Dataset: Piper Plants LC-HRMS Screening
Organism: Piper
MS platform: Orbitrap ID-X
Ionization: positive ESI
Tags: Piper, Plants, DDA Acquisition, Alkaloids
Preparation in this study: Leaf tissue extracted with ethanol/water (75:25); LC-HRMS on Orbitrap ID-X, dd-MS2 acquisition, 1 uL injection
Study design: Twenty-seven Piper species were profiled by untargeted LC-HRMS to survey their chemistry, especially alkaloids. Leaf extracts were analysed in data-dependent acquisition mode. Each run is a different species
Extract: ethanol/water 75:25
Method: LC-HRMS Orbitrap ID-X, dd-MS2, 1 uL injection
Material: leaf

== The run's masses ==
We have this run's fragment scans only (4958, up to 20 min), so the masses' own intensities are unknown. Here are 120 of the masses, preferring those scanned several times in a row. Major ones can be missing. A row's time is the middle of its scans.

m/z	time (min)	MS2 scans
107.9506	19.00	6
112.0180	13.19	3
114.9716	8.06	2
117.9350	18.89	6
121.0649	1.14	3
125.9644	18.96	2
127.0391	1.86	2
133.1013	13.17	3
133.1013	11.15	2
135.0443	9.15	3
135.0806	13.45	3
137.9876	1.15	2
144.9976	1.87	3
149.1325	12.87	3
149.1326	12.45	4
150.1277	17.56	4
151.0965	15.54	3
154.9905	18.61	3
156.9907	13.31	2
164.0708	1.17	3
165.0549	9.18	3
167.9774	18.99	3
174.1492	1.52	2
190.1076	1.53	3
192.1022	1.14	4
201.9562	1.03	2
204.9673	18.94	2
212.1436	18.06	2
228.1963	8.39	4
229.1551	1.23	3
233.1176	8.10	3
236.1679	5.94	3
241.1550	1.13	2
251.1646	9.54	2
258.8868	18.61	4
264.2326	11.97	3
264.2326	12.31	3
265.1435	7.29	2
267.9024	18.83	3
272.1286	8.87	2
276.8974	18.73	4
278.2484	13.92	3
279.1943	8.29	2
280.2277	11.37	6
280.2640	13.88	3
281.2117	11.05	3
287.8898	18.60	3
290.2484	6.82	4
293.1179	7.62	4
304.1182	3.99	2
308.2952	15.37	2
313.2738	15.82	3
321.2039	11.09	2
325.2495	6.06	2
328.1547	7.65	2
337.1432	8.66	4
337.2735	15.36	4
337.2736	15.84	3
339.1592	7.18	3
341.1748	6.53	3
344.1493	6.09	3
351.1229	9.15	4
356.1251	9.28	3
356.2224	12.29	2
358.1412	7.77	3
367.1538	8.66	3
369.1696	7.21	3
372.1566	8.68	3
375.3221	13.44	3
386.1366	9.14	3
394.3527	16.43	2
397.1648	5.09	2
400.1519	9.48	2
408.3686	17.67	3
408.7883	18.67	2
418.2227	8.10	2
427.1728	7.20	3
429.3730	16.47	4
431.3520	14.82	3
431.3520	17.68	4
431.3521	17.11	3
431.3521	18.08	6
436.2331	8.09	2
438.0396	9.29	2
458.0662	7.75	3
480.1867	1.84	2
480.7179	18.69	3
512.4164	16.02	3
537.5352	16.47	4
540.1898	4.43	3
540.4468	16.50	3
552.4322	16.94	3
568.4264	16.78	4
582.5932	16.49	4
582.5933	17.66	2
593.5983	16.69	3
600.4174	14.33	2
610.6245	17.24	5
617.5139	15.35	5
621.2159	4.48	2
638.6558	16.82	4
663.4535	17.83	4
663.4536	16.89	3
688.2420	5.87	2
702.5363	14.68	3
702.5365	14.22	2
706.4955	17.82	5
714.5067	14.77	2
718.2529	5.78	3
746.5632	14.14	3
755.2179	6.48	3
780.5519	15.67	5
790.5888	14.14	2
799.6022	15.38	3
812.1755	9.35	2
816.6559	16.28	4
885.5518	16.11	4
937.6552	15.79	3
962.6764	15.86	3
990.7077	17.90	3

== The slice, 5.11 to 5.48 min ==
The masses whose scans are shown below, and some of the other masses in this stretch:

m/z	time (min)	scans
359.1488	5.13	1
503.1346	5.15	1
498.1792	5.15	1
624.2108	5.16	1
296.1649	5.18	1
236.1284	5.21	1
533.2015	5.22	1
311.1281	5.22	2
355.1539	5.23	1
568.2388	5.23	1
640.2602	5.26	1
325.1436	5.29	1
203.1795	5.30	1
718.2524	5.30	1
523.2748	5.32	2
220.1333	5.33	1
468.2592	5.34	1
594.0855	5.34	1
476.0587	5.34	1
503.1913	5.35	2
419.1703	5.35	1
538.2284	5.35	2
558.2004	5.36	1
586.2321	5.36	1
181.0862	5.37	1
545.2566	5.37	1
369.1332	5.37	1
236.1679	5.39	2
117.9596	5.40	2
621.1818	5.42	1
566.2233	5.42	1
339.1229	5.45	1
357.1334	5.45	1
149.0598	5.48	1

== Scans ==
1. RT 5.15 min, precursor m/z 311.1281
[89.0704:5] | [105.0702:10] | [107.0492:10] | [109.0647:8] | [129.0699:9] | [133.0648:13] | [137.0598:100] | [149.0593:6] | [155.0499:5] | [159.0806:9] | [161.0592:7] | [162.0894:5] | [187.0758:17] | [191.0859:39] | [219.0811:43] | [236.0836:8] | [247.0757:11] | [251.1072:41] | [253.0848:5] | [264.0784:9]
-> The ion is C19H19O4+.
Peaks:
105.0702: C8H9+
107.0492: C7H7O+
109.0647: C7H9O+
129.0699: C10H9+
133.0648: C9H9O+
137.0598: C8H9O2+
149.0593: C9H9O2+
155.0499: C11H7O+
159.0806: C11H11O+
161.0592: C10H9O2+
187.0758: C12H11O2+
191.0859: C15H11+
219.0811: C16H11O+ loss of C3H8O3
247.0757: C17H11O2+
251.1072: C17H15O2+ loss of C2H4O2
253.0848: C16H13O3+ loss of C3H6O

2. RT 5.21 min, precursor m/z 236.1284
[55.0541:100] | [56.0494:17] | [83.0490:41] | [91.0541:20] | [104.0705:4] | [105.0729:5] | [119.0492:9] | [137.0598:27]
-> Likely formula C13H17NO3 ([M+H]+, ion C13H18NO3+).
Peaks:
55.0541: C4H7+
56.0494: C3H6N+
83.0490: C5H7O+
91.0541: C7H7+
104.0705: C4H10NO2+
119.0492: C8H7O+
137.0598: C8H9O2+ loss of C5H9NO
Structure candidates for C13H17NO3 [M+H]+, most likely first:
CC=C(C)C(=O)NCCc1ccc(O)c(O)c1 (in silico): 0.16
N-[2-(3,4-dihydroxyphenyl)ethyl]cyclobutanecarboxamide, O=C(NCCc1ccc(O)c(O)c1)C1CCC1: 0.10
CC1(C(=O)NCCc2ccc(O)c(O)c2)CC1 (in silico): 0.03
other: 0.71

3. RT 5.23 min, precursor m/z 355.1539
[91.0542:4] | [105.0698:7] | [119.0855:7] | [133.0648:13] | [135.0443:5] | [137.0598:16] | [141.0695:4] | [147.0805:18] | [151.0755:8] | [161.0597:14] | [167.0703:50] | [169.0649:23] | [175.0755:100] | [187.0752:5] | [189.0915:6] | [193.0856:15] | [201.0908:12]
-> The ion is C21H23O5+.
Peaks:
91.0542: C7H7+
105.0698: C8H9+
119.0855: C9H11+
133.0648: C9H9O+
135.0443: C8H7O2+
137.0598: C8H9O2+
141.0695: C11H9+
147.0805: C10H11O+
151.0755: C9H11O2+
161.0597: C10H9O2+
167.0703: C9H11O3+
169.0649: C12H9O+
175.0755: C11H11O2+
187.0752: C12H11O2+
189.0915: C12H13O2+
193.0856: C11H13O3+
201.0908: C13H13O2+

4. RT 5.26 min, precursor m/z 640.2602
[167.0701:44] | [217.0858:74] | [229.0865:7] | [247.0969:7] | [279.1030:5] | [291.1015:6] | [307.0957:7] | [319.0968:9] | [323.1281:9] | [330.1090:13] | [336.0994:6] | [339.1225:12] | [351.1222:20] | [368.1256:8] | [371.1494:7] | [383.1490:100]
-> Likely formula C30H38O14 ([M+NH4]+, ion C30H42NO14+).
Peaks:
167.0701: C9H11O3+
217.0858: C13H13O3+
229.0865: C14H13O3+
247.0969: C14H15O4+
291.1015: C19H15O3+
307.0957: C19H15O4+
319.0968: C20H15O4+
323.1281: C20H19O4+
330.1090: C18H18O6+•
339.1225: C20H19O5+
351.1222: C21H19O5+
371.1494: C21H23O6+
383.1490: C22H23O6+
Structure candidates for C30H38O14 [M+NH4]+, most likely first:
COc1cc(C2OCC3C(c4cc(OC)c(OC5OC(COC(C)=O)C(O)C(O)C5O)c(OC)c4)OCC23)cc(OC)c1O: 0.12
other: 0.88

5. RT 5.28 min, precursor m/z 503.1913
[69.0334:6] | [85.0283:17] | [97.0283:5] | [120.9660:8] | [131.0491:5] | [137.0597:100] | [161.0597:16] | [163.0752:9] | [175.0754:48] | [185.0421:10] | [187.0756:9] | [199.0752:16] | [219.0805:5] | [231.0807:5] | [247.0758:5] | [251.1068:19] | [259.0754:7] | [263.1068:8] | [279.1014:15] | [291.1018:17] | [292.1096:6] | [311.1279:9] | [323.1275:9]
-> The ion is C26H31O10+.
Peaks:
69.0334: C4H5O+
85.0283: C4H5O2+
97.0283: C5H5O2+
131.0491: C9H7O+
137.0597: C8H9O2+
161.0597: C10H9O2+
163.0752: C10H11O2+
175.0754: C11H11O2+
187.0756: C12H11O2+
199.0752: C13H11O2+
219.0805: C16H11O+
231.0807: C17H11O+
247.0758: C17H11O2+
251.1068: C17H15O2+
259.0754: C18H11O2+
263.1068: C18H15O2+
279.1014: C18H15O3+
291.1018: C19H15O3+
311.1279: C19H19O4+
323.1275: C20H19O4+

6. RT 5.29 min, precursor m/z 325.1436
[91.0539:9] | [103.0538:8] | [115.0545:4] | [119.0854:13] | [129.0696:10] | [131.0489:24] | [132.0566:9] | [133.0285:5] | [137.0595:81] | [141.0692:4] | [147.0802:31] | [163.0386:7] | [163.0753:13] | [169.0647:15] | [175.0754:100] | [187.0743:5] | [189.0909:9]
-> The ion is C20H21O4+.
Peaks:
91.0539: C7H7+
103.0538: C8H7+
115.0545: C9H7+
119.0854: C9H11+
129.0696: C10H9+
131.0489: C9H7O+
133.0285: C8H5O2+
137.0595: C8H9O2+
141.0692: C11H9+
147.0802: C10H11O+
163.0386: C9H7O3+
163.0753: C10H11O2+
169.0647: C12H9O+
175.0754: C11H11O2+
187.0743: C12H11O2+
189.0909: C12H13O2+

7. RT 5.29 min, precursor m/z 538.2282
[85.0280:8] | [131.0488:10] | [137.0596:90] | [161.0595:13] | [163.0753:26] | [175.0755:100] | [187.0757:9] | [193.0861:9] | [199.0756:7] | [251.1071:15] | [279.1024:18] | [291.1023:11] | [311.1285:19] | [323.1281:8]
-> Tentatively COc1cc(C2Oc3c(OC)cc(C=CCO)cc3C2COC2OC(CO)C(O)C(O)C2O)ccc1O or a related isomer (C26H32O11, [M+NH4]+).
Peaks:
85.0280: C4H5O2+
131.0488: C9H7O+
137.0596: C8H9O2+
161.0595: C10H9O2+
163.0753: C10H11O2+
175.0755: C11H11O2+
187.0757: C12H11O2+
193.0861: C11H13O3+
199.0756: C13H11O2+
251.1071: C17H15O2+
291.1023: C19H15O3+
311.1285: C19H19O4+

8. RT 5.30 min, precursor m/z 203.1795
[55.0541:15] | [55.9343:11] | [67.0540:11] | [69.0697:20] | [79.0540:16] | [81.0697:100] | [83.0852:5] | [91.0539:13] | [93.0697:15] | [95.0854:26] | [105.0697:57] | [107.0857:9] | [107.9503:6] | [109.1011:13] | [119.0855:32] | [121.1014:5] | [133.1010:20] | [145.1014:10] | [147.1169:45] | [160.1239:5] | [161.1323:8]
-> The ion is C15H23+.
Peaks:
55.0541: C4H7+
67.0540: C5H7+
69.0697: C5H9+
79.0540: C6H7+
81.0697: C6H9+
83.0852: C6H11+
91.0539: C7H7+
93.0697: C7H9+
95.0854: C7H11+
105.0697: C8H9+ loss of C7H14
107.0857: C8H11+ loss of C7H12
109.1011: C8H13+ loss of C7H10
119.0855: C9H11+ loss of C6H12
121.1014: C9H13+ loss of C6H10
133.1010: C10H13+ loss of C5H10
145.1014: C11H13+ loss of C4H10
147.1169: C11H15+ loss of C4H8
161.1323: C12H17+ loss of C3H6

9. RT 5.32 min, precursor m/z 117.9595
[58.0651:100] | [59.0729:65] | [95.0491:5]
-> Unassigned.

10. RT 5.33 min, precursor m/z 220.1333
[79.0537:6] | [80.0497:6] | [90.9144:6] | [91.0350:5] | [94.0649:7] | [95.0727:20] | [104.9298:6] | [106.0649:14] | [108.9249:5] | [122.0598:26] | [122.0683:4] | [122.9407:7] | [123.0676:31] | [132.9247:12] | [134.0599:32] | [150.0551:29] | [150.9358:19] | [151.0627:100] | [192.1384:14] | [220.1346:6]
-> Likely formula C13H17NO2 ([M+H]+, ion C13H18NO2+).
Peaks:
79.0537: C6H7+
80.0497: C5H6N+
94.0649: C6H8N+
106.0649: C7H8N+
122.0598: C7H8NO+ loss of C6H10O
123.0676: C7H9NO+•
134.0599: C8H8NO+ loss of C5H10O
150.0551: C8H8NO2+ loss of C5H10
151.0627: C8H9NO2+•
192.1384: C12H18NO+ loss of CO
220.1346: precursor

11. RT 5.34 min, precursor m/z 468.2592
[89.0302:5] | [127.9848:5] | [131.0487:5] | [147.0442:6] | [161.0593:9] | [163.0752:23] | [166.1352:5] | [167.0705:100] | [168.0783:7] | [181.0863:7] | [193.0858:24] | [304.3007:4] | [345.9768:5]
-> Likely formula C24H34O8 ([M+NH4]+, ion C24H38NO8+).
Peaks:
131.0487: C9H7O+
147.0442: C9H7O2+
161.0593: C10H9O2+
163.0752: C10H11O2+
167.0705: C9H11O3+
181.0863: C10H13O3+
193.0858: C11H13O3+
Structure candidates for C24H34O8 [M+NH4]+, most likely first:
COCC(Cc1cc(OC)c(O)c(OC)c1)C(COC)Cc1cc(OC)c(O)c(OC)c1 (in silico): 0.09
COc1cc(CC(CCO)C(O)CC(O)CCc2cc(OC)c(O)c(OC)c2)ccc1O: 0.06
other: 0.85

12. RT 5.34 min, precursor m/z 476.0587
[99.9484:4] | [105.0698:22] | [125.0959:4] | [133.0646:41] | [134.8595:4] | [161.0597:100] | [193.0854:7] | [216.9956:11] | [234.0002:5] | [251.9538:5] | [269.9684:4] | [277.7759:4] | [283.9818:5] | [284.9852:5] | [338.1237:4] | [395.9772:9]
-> By mass alone: 105.0698 C8H9+. Formula candidates: C20H18N3O7S2+, score 0.50.

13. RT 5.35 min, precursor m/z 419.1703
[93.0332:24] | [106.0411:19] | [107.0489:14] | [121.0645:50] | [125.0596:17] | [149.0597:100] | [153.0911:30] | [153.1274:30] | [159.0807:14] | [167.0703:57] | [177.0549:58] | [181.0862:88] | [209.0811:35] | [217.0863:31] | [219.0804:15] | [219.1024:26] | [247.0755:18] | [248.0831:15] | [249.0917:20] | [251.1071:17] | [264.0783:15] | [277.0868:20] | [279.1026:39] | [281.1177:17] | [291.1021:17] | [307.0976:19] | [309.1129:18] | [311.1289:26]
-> Likely formula C22H26O8 ([M+H]+, ion C22H27O8+).
Peaks:
93.0332: C6H5O+
106.0411: C7H6O+•
107.0489: C7H7O+
121.0645: C8H9O+
125.0596: C7H9O2+
149.0597: C9H9O2+
153.0911: C9H13O2+
153.1274: C10H17O+
159.0807: C11H11O+
167.0703: C9H11O3+
177.0549: C10H9O3+
181.0862: C10H13O3+
209.0811: C11H13O4+
217.0863: C13H13O3+
219.0804: C16H11O+
251.1071: C17H15O2+
281.1177: C18H17O3+
291.1021: C19H15O3+
309.1129: C19H17O4+
Structure candidates, most likely first:
syringaresinol, COc1cc(C2OCC3C(c4cc(OC)c(O)c(OC)c4)OCC23)cc(OC)c1O as [M+H]+: 0.20
COC1=CC(=CC(CO)C(C=C2C=C(OC)C(=O)C(OC)=C2)CO)C=C(OC)C1=O as [M+H]+: 0.13
COc1cc(C(O)C(CO)Oc2c(OC)cc(C=CCO)cc2OC)cc(OC)c1O as [M+H-H2O]+: 0.03
other: 0.64

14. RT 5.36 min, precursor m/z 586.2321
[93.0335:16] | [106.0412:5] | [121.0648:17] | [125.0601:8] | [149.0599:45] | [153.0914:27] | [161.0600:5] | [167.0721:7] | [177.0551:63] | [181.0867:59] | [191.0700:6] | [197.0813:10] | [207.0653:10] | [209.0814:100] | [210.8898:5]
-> By mass alone: 153.0914 C9H13O2+, 125.0601 C7H9O2+, 121.0648 C8H9O+, 93.0335 C6H5O+. Formula candidates: C34H33N3NaO5+, score 0.14.

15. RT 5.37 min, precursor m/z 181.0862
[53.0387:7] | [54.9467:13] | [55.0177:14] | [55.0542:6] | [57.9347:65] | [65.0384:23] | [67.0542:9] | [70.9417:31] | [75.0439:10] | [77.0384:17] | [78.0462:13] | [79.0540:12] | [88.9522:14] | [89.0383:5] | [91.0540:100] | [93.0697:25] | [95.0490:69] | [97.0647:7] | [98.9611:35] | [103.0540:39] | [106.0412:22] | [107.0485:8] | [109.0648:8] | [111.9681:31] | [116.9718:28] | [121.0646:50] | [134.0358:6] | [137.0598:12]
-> The ion is C10H13O3+.
Peaks:
53.0387: C4H5+
55.0177: C3H3O+
55.0542: C4H7+
65.0384: C5H5+
67.0542: C5H7+
75.0439: C3H7O2+
77.0384: C6H5+
78.0462: C6H6+•
79.0540: C6H7+
89.0383: C7H5+ loss of C3H8O3
91.0540: C7H7+ loss of C3H6O3
93.0697: C7H9+ loss of C3H4O3
95.0490: C6H7O+ loss of C4H6O2
97.0647: C6H9O+ loss of C4H4O2
103.0540: C8H7+ loss of C2H6O3
106.0412: C7H6O+•
107.0485: C7H7O+ loss of C3H6O2
109.0648: C7H9O+ loss of C3H4O2
121.0646: C8H9O+ loss of C2H4O2
137.0598: C8H9O2+ loss of C2H4O

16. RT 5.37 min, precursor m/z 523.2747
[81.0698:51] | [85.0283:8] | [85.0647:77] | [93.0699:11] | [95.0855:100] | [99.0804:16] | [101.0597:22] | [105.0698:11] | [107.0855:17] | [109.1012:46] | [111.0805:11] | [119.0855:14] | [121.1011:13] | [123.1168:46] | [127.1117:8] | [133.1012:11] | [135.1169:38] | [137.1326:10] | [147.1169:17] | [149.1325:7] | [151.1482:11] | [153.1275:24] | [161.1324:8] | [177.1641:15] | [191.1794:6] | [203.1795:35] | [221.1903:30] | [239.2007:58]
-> Ion formula probably C24H43O12+.
Peaks:
81.0698: C6H9+
85.0283: C4H5O2+
85.0647: C5H9O+
93.0699: C7H9+
95.0855: C7H11+
99.0804: C6H11O+
101.0597: C5H9O2+
105.0698: C8H9+
107.0855: C8H11+
109.1012: C8H13+
111.0805: C7H11O+
119.0855: C9H11+
121.1011: C9H13+
123.1168: C9H15+
127.1117: C8H15O+
133.1012: C10H13+
135.1169: C10H15+
137.1326: C10H17+
147.1169: C11H15+
149.1325: C11H17+
151.1482: C11H19+
153.1275: C10H17O+
161.1324: C12H17+
177.1641: C13H21+
191.1794: C14H23+
203.1795: C15H23+
221.1903: C15H25O+
239.2007: C15H27O2+

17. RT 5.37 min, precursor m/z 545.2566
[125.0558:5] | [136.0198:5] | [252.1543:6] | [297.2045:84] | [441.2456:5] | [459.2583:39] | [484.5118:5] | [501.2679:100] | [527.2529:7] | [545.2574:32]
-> Likely formula C24H42O12 ([M+Na]+, ion C24H42NaO12+). This ion alone may not settle the call.
Peaks:
441.2456: C21H38NaO8+
459.2583: C23H39O9+ loss of CH3NaO3
501.2679: C23H42NaO10+ loss of CO2
545.2574: precursor

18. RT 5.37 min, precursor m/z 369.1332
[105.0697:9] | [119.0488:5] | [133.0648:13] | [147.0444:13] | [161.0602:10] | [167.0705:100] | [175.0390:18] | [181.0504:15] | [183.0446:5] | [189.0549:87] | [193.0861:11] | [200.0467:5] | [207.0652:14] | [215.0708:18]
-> Ion formula probably C21H21O6+.
Peaks:
105.0697: C8H9+
119.0488: C8H7O+
133.0648: C9H9O+
147.0444: C9H7O2+
161.0602: C10H9O2+
167.0705: C9H11O3+
175.0390: C10H7O3+
183.0446: C12H7O2+
189.0549: C11H9O3+
193.0861: C11H13O3+
207.0652: C11H11O4+
215.0708: C13H11O3+

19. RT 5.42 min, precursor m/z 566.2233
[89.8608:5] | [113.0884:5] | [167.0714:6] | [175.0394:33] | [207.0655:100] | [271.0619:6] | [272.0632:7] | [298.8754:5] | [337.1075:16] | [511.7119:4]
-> Ion formula probably C27H36NO12+.
Peaks:
175.0394: C10H7O3+
207.0655: C11H11O4+
Structure candidates for C27H32O12 [M+NH4]+, most likely first:
C=CCc1cc(OC)c(O)c(OC2OC(COC(=O)C=Cc3cc(OC)c(O)c(OC)c3)C(O)C(O)C2O)c1: 0.17
other: 0.83

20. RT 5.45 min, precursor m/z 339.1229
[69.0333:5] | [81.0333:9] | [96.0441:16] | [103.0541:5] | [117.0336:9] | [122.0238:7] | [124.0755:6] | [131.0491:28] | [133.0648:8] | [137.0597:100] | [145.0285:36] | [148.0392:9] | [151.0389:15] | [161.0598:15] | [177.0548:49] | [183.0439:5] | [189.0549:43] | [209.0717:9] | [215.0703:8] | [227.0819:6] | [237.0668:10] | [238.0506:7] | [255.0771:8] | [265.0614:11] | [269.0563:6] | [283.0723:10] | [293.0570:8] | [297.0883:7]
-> Likely formula C20H18O5 ([M+H]+, ion C20H19O5+).
Peaks:
69.0333: C4H5O+
81.0333: C5H5O+
103.0541: C8H7+
117.0336: C8H5O+
131.0491: C9H7O+
133.0648: C9H9O+
137.0597: C8H9O2+
145.0285: C9H5O2+
151.0389: C8H7O3+
161.0598: C10H9O2+
177.0548: C10H9O3+
183.0439: C12H7O2+
189.0549: C11H9O3+
215.0703: C13H11O3+

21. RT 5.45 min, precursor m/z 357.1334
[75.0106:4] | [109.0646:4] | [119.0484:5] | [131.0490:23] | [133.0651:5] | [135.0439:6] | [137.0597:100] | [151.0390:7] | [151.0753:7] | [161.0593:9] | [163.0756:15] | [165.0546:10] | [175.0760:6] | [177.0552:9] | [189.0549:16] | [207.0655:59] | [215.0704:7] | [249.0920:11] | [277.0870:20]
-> Likely formula C20H20O6 ([M+H]+, ion C20H21O6+).
Peaks:
109.0646: C7H9O+
119.0484: C8H7O+
131.0490: C9H7O+
133.0651: C9H9O+
135.0439: C8H7O2+
137.0597: C8H9O2+
151.0390: C8H7O3+
151.0753: C9H11O2+
161.0593: C10H9O2+
163.0756: C10H11O2+
165.0546: C9H9O3+
175.0760: C11H11O2+
177.0552: C10H9O3+
189.0549: C11H9O3+
207.0655: C11H11O4+
215.0704: C13H11O3+

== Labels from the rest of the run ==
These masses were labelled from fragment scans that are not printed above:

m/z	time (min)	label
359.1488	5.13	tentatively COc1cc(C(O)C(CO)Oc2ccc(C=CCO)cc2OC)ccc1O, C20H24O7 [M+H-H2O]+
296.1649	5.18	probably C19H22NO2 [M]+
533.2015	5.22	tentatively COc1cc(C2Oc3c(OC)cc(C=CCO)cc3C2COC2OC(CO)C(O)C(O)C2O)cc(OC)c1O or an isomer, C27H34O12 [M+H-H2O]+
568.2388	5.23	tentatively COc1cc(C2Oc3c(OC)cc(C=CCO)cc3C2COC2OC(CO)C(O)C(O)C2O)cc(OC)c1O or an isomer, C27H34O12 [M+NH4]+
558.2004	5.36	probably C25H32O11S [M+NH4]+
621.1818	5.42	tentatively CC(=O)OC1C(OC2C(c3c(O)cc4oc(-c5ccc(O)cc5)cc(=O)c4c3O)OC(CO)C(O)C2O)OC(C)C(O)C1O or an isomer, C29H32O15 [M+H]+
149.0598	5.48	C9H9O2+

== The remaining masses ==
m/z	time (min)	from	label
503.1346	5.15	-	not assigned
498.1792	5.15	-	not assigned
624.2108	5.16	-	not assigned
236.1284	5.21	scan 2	probably C13H17NO3 [M+H]+
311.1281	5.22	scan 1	C19H19O4+
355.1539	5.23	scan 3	C21H23O5+
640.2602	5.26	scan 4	probably C30H38O14 [M+NH4]+
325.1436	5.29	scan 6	C20H21O4+
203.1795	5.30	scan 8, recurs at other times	C15H23+ (perhaps background, or a peak's tail)
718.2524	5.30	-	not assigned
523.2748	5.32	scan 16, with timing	probably [M+H]+ of the molecule that gives 545.2566 (C24H42O12)
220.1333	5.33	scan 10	probably C13H17NO2 [M+H]+
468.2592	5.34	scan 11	probably C24H34O8 [M+NH4]+
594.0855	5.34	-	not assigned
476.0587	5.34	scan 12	not assigned
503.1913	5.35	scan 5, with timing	probably [M+H-H2O]+ of the molecule that gives 538.2284 (C26H32O11)
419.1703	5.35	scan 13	probably C22H26O8 [M+H]+
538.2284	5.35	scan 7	tentatively COc1cc(C2Oc3c(OC)cc(C=CCO)cc3C2COC2OC(CO)C(O)C(O)C2O)ccc1O or an isomer, C26H32O11 [M+NH4]+
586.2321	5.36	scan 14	not assigned
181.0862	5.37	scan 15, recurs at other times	C10H13O3+ (perhaps background, or a peak's tail)
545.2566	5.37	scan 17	probably C24H42O12 [M+Na]+
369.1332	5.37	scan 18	tentatively C21H21O6+
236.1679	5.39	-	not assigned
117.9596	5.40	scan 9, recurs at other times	not assigned (perhaps background, or a peak's tail)
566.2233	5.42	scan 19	tentatively C27H36NO12+
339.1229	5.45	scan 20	probably C20H18O5 [M+H]+
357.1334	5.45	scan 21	probably C20H20O6 [M+H]+

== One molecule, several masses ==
- At 5.35 min, 2 masses probably come from one molecule, tentatively COc1cc(C2Oc3c(OC)cc(C=CCO)cc3C2COC2OC(CO)C(O)C(O)C2O)ccc1O or an isomer (C26H32O11): 538.2284 [M+NH4]+ and 503.1913 [M+H-H2O]+.
- At 5.37 min, 2 masses probably come from one molecule, C24H42O12: 545.2566 [M+Na]+ and 523.2748 [M+H]+.